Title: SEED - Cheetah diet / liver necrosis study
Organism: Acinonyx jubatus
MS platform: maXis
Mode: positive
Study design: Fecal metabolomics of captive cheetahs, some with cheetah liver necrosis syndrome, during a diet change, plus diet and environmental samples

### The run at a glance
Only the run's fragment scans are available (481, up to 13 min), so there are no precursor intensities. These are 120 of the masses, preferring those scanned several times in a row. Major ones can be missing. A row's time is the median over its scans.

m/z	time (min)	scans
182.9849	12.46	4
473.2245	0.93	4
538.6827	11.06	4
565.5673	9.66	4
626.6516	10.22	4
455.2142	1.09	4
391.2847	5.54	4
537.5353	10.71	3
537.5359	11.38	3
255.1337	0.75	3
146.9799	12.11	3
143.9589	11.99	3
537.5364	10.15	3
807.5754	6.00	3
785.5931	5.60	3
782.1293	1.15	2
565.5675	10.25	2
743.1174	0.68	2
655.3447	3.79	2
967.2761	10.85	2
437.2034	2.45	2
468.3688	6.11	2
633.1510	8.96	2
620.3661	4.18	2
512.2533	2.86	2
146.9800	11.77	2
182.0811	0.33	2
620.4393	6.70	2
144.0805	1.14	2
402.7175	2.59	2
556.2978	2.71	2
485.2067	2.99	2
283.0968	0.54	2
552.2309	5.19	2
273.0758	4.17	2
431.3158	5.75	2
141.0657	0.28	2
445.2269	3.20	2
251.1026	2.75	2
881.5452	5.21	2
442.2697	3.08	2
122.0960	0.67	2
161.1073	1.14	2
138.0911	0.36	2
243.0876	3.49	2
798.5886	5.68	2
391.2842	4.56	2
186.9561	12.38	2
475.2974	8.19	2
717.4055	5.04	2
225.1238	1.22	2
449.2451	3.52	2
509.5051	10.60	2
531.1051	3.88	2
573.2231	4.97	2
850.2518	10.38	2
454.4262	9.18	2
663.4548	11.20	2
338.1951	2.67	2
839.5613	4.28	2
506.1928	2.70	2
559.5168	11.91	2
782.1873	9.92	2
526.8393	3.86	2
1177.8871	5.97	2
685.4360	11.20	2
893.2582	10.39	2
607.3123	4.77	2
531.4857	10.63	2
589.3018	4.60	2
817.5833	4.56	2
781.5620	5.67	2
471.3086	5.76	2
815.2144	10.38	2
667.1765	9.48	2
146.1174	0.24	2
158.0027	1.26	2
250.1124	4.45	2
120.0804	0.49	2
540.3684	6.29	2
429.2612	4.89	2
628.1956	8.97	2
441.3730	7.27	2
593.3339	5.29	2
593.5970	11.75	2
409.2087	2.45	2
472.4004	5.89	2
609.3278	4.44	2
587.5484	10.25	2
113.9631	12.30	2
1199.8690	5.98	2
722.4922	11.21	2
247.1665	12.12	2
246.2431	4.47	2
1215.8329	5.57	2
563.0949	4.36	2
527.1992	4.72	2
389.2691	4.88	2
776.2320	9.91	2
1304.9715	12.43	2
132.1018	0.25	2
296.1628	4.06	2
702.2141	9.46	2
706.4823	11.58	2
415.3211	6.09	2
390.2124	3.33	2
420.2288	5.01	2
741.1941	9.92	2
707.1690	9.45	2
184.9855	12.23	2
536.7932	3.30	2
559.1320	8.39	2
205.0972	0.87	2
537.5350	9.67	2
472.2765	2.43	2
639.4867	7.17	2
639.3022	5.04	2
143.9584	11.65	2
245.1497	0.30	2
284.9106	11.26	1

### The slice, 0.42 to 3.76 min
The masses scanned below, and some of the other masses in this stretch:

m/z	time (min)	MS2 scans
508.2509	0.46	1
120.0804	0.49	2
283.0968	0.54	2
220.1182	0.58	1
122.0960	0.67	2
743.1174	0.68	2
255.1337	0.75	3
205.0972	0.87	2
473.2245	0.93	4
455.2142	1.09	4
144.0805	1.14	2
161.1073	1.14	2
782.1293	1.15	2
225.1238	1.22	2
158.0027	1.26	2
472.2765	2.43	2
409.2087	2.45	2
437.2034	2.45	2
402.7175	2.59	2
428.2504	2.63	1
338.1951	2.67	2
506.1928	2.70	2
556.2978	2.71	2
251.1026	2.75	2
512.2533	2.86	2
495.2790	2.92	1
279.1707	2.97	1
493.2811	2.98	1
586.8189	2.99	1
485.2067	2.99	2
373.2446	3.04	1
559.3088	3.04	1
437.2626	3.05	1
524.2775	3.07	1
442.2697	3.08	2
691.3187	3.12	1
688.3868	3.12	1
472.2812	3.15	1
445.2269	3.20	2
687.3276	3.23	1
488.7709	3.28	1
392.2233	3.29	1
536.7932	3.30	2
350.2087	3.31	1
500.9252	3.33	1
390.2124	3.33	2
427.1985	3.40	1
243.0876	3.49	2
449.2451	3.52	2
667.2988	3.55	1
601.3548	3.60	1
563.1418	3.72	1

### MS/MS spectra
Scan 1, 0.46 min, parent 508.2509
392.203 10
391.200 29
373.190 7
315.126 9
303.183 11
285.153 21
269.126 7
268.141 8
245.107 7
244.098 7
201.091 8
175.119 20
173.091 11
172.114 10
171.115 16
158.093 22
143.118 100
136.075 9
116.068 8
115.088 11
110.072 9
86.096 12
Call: Fragments with one fitting formula: 173.091 C7H13N2O3+, 86.096 C5H12N+.

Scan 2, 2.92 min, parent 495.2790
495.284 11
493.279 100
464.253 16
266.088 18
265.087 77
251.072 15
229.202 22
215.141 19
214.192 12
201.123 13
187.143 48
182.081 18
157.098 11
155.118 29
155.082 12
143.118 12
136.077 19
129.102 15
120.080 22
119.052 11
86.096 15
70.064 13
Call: Fragments with one fitting formula: 155.118 C8H15N2O+, 155.082 C7H11N2O2+, 129.102 C6H13N2O+, 86.096 C5H12N+. Possible markers: 86.096 (leucine or isoleucine immonium).

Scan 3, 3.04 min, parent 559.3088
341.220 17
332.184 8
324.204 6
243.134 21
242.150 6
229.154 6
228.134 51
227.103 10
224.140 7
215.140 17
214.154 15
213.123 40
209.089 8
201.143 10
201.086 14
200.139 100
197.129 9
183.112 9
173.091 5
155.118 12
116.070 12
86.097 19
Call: Ion C24H43N6O9+, likely [M+H]+ of C24H42N6O9; structure open. (p = 0.89).
Annotated peaks: 341.220 C21H29N2O2+; 332.184 C19H26NO4+; 242.150 C11H20N3O3+; 229.154 C11H21N2O3+; 228.134 C10H18N3O3+; 213.123 C10H17N2O3+; 201.086 C8H13N2O4+; 200.139 C9H18N3O2+; 183.112 C9H15N2O2+; 173.091 C7H13N2O3+; 155.118 C8H15N2O+; 116.070 C5H10NO2+; 86.097 C5H12N+

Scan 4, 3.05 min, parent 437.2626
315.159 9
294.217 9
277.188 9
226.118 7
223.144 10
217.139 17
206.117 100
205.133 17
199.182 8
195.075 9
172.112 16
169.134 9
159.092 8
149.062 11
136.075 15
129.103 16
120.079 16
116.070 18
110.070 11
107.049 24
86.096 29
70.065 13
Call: Fragments with one fitting formula: 172.112 C12H14N+, 169.134 C9H17N2O+, 136.075 C8H10NO+, 116.070 C5H10NO2+, 107.049 C7H7O+, 86.096 C5H12N+, 70.065 C4H8N+. Possible markers: 136.075 (tyrosine immonium), 86.096 (leucine or isoleucine immonium).

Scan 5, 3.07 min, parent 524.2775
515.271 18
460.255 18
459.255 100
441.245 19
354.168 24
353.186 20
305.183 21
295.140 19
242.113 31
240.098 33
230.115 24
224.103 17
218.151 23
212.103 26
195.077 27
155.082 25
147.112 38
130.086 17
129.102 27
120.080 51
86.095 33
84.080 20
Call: Fragments with one fitting formula: 147.112 C6H15N2O2+, 130.086 C6H12NO2+, 129.102 C6H13N2O+, 120.080 C8H10N+. Possible markers: 120.080 (phenylalanine immonium).

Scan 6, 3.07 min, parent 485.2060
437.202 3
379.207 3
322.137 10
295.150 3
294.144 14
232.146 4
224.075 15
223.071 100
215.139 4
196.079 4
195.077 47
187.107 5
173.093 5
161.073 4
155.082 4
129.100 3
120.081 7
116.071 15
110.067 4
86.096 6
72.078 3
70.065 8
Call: Fragments with one fitting formula: 120.081 C8H10N+, 116.071 C5H10NO2+, 86.096 C5H12N+, 70.065 C4H8N+.

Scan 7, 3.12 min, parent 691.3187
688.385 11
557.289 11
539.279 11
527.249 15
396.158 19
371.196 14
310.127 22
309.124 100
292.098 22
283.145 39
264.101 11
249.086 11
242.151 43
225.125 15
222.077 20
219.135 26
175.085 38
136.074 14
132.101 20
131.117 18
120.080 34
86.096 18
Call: Ion formula probably C33H47N4O12+. This scan alone may not settle the call. (p = 0.69).
Annotated peaks: 371.196 C21H27N2O4+; 309.124 C18H17N2O3+; 292.098 C6H18N3O10+; 264.101 C17H14NO2+; 249.086 C12H13N2O4+; 225.125 C14H15N3+•; 175.085 C10H11N2O+; 136.074 C6H8N4+•; 132.101 C6H14NO2+; 131.117 C6H15N2O+; 120.080 C8H10N+; 86.096 C5H12N+

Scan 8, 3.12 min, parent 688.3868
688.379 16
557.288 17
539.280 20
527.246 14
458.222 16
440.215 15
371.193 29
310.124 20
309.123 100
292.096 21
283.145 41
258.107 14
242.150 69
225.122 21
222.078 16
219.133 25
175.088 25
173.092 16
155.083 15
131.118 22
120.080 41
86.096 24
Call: Ion formula probably C30H54N7O11+. (p = 0.53).
Annotated peaks: 688.379 C30H54N7O11+ precursor; 539.280 C24H39N6O8+ loss of C6H15NO3; 371.193 C16H27N4O6+; 309.123 C18H17N2O3+; 292.096 C18H14NO3+; 258.107 C8H14N6O4+•; 242.150 C11H20N3O3+; 225.122 C11H17N2O3+; 222.078 C14H10N2O+•; 219.133 C9H19N2O4+; 173.092 C7H13N2O3+; 131.118 C6H15N2O+; 120.080 C8H10N+; 86.096 C5H12N+

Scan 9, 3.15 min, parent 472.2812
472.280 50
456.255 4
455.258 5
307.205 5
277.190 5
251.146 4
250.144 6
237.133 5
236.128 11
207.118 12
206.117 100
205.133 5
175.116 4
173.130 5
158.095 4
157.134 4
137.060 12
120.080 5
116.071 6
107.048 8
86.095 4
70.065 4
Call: Ion C26H38N3O5+, likely [M+H]+ of C26H37N3O5; structure open. (p = 0.84). Likely class: Phenols.
Annotated peaks: 472.280 C26H38N3O5+ precursor; 307.205 C22H27O+ loss of C4H11N3O4; 277.190 C16H25N2O2+ loss of C10H13NO3; 250.144 C14H20NO3+; 236.128 C13H18NO3+; 206.117 C12H16NO2+; 205.133 C12H17N2O+; 157.134 C8H17N2O+; 137.060 C8H9O2+; 120.080 C8H10N+; 116.071 C5H10NO2+
Possible structures for C26H37N3O5 [M+H]+ (probability): 17% COc1cc(CCC(=O)NCCCCNCCCNC(=O)CCc2ccc(O)cc2)ccc1O (in silico); 3% COc1cc(CCC(=O)NCCCCNCCCNC(=O)CCc2cccc(O)c2)ccc1O (in silico); 80% other

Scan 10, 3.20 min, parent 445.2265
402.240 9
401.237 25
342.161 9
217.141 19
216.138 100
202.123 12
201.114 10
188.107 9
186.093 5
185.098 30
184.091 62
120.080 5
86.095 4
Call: Mass differences fit CO2 to 401.237. Fragments with one fitting formula: 120.080 C8H10N+. Ranked ion formulas (unconfirmed): C23H33N4O3S+ 0.12.

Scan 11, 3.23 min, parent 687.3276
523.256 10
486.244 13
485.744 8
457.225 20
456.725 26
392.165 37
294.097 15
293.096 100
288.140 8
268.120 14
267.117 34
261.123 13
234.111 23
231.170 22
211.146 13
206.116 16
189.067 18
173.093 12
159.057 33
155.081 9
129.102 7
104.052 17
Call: Fragments with one fitting formula: 155.081 C7H11N2O2+, 129.102 C6H13N2O+.

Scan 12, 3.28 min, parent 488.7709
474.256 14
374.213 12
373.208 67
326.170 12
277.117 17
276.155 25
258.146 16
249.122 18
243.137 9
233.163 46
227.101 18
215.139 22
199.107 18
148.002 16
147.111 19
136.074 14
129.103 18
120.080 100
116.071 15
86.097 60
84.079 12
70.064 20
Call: Fragments with one fitting formula: 129.103 C6H13N2O+, 120.080 C8H10N+, 86.097 C5H12N+. Possible markers: 120.080 (phenylalanine immonium), 86.097 (leucine or isoleucine immonium).

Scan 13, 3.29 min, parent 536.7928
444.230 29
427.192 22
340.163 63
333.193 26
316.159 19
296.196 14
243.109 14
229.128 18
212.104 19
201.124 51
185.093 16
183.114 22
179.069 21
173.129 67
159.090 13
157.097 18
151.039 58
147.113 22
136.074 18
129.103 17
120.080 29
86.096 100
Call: Fragments with one fitting formula: 157.097 C7H13N2O2+, 147.113 C6H15N2O2+, 120.080 C8H10N+, 86.096 C5H12N+. Possible markers: 120.080 (phenylalanine immonium), 86.096 (leucine or isoleucine immonium).

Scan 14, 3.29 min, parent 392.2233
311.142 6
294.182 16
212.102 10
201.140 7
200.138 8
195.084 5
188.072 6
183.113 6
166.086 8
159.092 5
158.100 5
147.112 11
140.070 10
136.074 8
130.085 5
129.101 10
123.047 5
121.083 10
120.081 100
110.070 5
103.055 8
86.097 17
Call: Fragments with one fitting formula: 147.112 C6H15N2O2+, 120.081 C8H10N+. Possible markers: 120.081 (phenylalanine immonium).

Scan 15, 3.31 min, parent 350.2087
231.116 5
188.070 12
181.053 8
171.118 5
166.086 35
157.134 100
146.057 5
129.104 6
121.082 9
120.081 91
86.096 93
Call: Tentatively Ile-Ala-Phe, CCC(C)C(N)C(=O)NC(C)C(=O)NC(Cc1ccccc1)C(=O)O or a related isomer (C18H27N3O4, [M+H]+). (p = 0.70).
Annotated peaks: 188.070 C11H10NO2+ loss of C7H18N2O2; 166.086 C9H12NO2+ loss of C9H16N2O2; 157.134 C8H17N2O+ loss of C10H11NO3; 120.081 C8H10N+; 86.096 C5H12N+

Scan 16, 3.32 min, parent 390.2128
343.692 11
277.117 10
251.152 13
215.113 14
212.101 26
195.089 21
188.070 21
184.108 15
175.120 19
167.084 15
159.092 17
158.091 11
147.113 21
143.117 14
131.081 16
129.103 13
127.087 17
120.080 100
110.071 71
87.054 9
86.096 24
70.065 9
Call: Fragments with one fitting formula: 159.092 C10H11N2+, 147.113 C6H15N2O2+, 131.081 C5H11N2O2+, 129.103 C6H13N2O+, 127.087 C6H11N2O+, 120.080 C8H10N+, 110.071 C5H8N3+, 87.054 C3H7N2O+, 86.096 C5H12N+, 70.065 C4H8N+. Possible markers: 159.092 (tryptophan immonium), 120.080 (phenylalanine immonium), 110.071 (histidine immonium).

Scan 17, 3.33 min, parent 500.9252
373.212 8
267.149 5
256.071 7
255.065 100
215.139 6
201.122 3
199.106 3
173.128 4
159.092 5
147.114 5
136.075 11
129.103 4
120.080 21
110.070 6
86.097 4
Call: Fragments with one fitting formula: 120.080 C8H10N+, 110.070 C5H8N3+. Possible markers: 120.080 (phenylalanine immonium).

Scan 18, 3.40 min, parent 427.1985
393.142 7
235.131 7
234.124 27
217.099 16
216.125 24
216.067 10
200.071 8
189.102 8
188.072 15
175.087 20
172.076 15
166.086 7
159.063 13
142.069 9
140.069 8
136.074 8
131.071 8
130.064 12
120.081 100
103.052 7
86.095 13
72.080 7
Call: Ion C22H27N4O5+, likely [M+H]+ of C22H26N4O5; structure open. (p = 0.80).
Annotated peaks: 234.124 C12H16N3O2+ loss of C10H11NO3; 216.125 C13H16N2O+•; 216.067 C15H8N2+•; 200.071 C12H10NO2+; 189.102 C11H13N2O+; 175.087 C10H11N2O+; 172.076 C11H10NO+; 166.086 C9H12NO2+; 130.064 C9H8N+; 120.081 C8H10N+; 86.095 C5H12N+; 72.080 C4H10N+
Possible structures for C22H26N4O5 [M+H]+ (probability): 34% Phe-Asn-Phe, NC(=O)CC(NC(=O)C(N)Cc1ccccc1)C(=O)NC(Cc1ccccc1)C(=O)O; 24% Asn-Phe-Phe, NC(=O)CC(N)C(=O)NC(Cc1ccccc1)C(=O)NC(Cc1ccccc1)C(=O)O; 42% other

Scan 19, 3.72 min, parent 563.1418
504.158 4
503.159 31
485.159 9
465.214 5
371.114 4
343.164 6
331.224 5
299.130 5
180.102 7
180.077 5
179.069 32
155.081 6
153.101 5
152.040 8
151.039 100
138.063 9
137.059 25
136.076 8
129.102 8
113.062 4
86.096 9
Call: Fragments with one fitting formula: 155.081 C7H11N2O2+, 86.096 C5H12N+.

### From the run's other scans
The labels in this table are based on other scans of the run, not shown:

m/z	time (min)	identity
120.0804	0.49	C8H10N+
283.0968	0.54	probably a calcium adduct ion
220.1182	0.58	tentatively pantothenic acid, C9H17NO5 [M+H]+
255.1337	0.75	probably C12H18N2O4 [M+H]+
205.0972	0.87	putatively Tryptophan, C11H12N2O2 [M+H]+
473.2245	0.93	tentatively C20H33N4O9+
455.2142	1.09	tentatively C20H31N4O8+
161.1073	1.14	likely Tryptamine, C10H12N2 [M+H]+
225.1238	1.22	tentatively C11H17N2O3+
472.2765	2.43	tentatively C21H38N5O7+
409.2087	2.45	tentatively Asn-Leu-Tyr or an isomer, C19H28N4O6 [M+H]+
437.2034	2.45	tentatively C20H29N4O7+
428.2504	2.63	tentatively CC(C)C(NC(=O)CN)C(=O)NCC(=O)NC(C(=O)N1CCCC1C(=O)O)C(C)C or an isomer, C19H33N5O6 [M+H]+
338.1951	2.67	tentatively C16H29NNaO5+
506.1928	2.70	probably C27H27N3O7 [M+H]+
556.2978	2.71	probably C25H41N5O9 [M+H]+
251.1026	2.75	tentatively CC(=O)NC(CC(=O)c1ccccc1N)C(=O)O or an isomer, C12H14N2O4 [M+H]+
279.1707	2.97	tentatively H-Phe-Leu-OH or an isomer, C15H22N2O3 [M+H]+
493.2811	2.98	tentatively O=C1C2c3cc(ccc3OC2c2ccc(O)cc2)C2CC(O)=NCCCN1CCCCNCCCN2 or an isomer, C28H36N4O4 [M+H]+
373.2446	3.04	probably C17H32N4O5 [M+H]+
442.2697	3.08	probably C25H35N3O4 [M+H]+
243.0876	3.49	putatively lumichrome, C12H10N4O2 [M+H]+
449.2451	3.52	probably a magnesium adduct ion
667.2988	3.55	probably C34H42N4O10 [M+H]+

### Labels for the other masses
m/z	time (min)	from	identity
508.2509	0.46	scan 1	unassigned
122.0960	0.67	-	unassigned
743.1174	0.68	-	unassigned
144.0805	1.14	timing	probably [M+H-NH3]+ of the molecule that gives 161.1073 (likely Tryptamine)
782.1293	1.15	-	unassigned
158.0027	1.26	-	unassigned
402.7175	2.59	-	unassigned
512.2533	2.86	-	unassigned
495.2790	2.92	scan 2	unassigned
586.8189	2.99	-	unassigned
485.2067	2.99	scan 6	unassigned
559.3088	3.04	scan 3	probably C24H42N6O9 [M+H]+
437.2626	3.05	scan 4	unassigned
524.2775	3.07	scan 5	unassigned
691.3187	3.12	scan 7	tentatively C33H47N4O12+
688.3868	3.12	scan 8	tentatively C30H54N7O11+
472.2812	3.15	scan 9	probably C26H37N3O5 [M+H]+
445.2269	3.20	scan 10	unassigned
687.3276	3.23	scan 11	unassigned
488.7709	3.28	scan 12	unassigned
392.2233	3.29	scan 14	unassigned
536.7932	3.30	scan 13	unassigned
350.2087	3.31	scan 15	tentatively Ile-Ala-Phe or an isomer, C18H27N3O4 [M+H]+
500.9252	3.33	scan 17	unassigned
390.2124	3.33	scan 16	unassigned
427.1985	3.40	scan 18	probably C22H26N4O5 [M+H]+
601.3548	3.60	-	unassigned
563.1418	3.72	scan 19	unassigned

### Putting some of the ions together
- At 1.14 min, 2 masses probably come from one molecule, likely Tryptamine (C10H12N2): 161.1073 [M+H]+ and 144.0805 [M+H-NH3]+.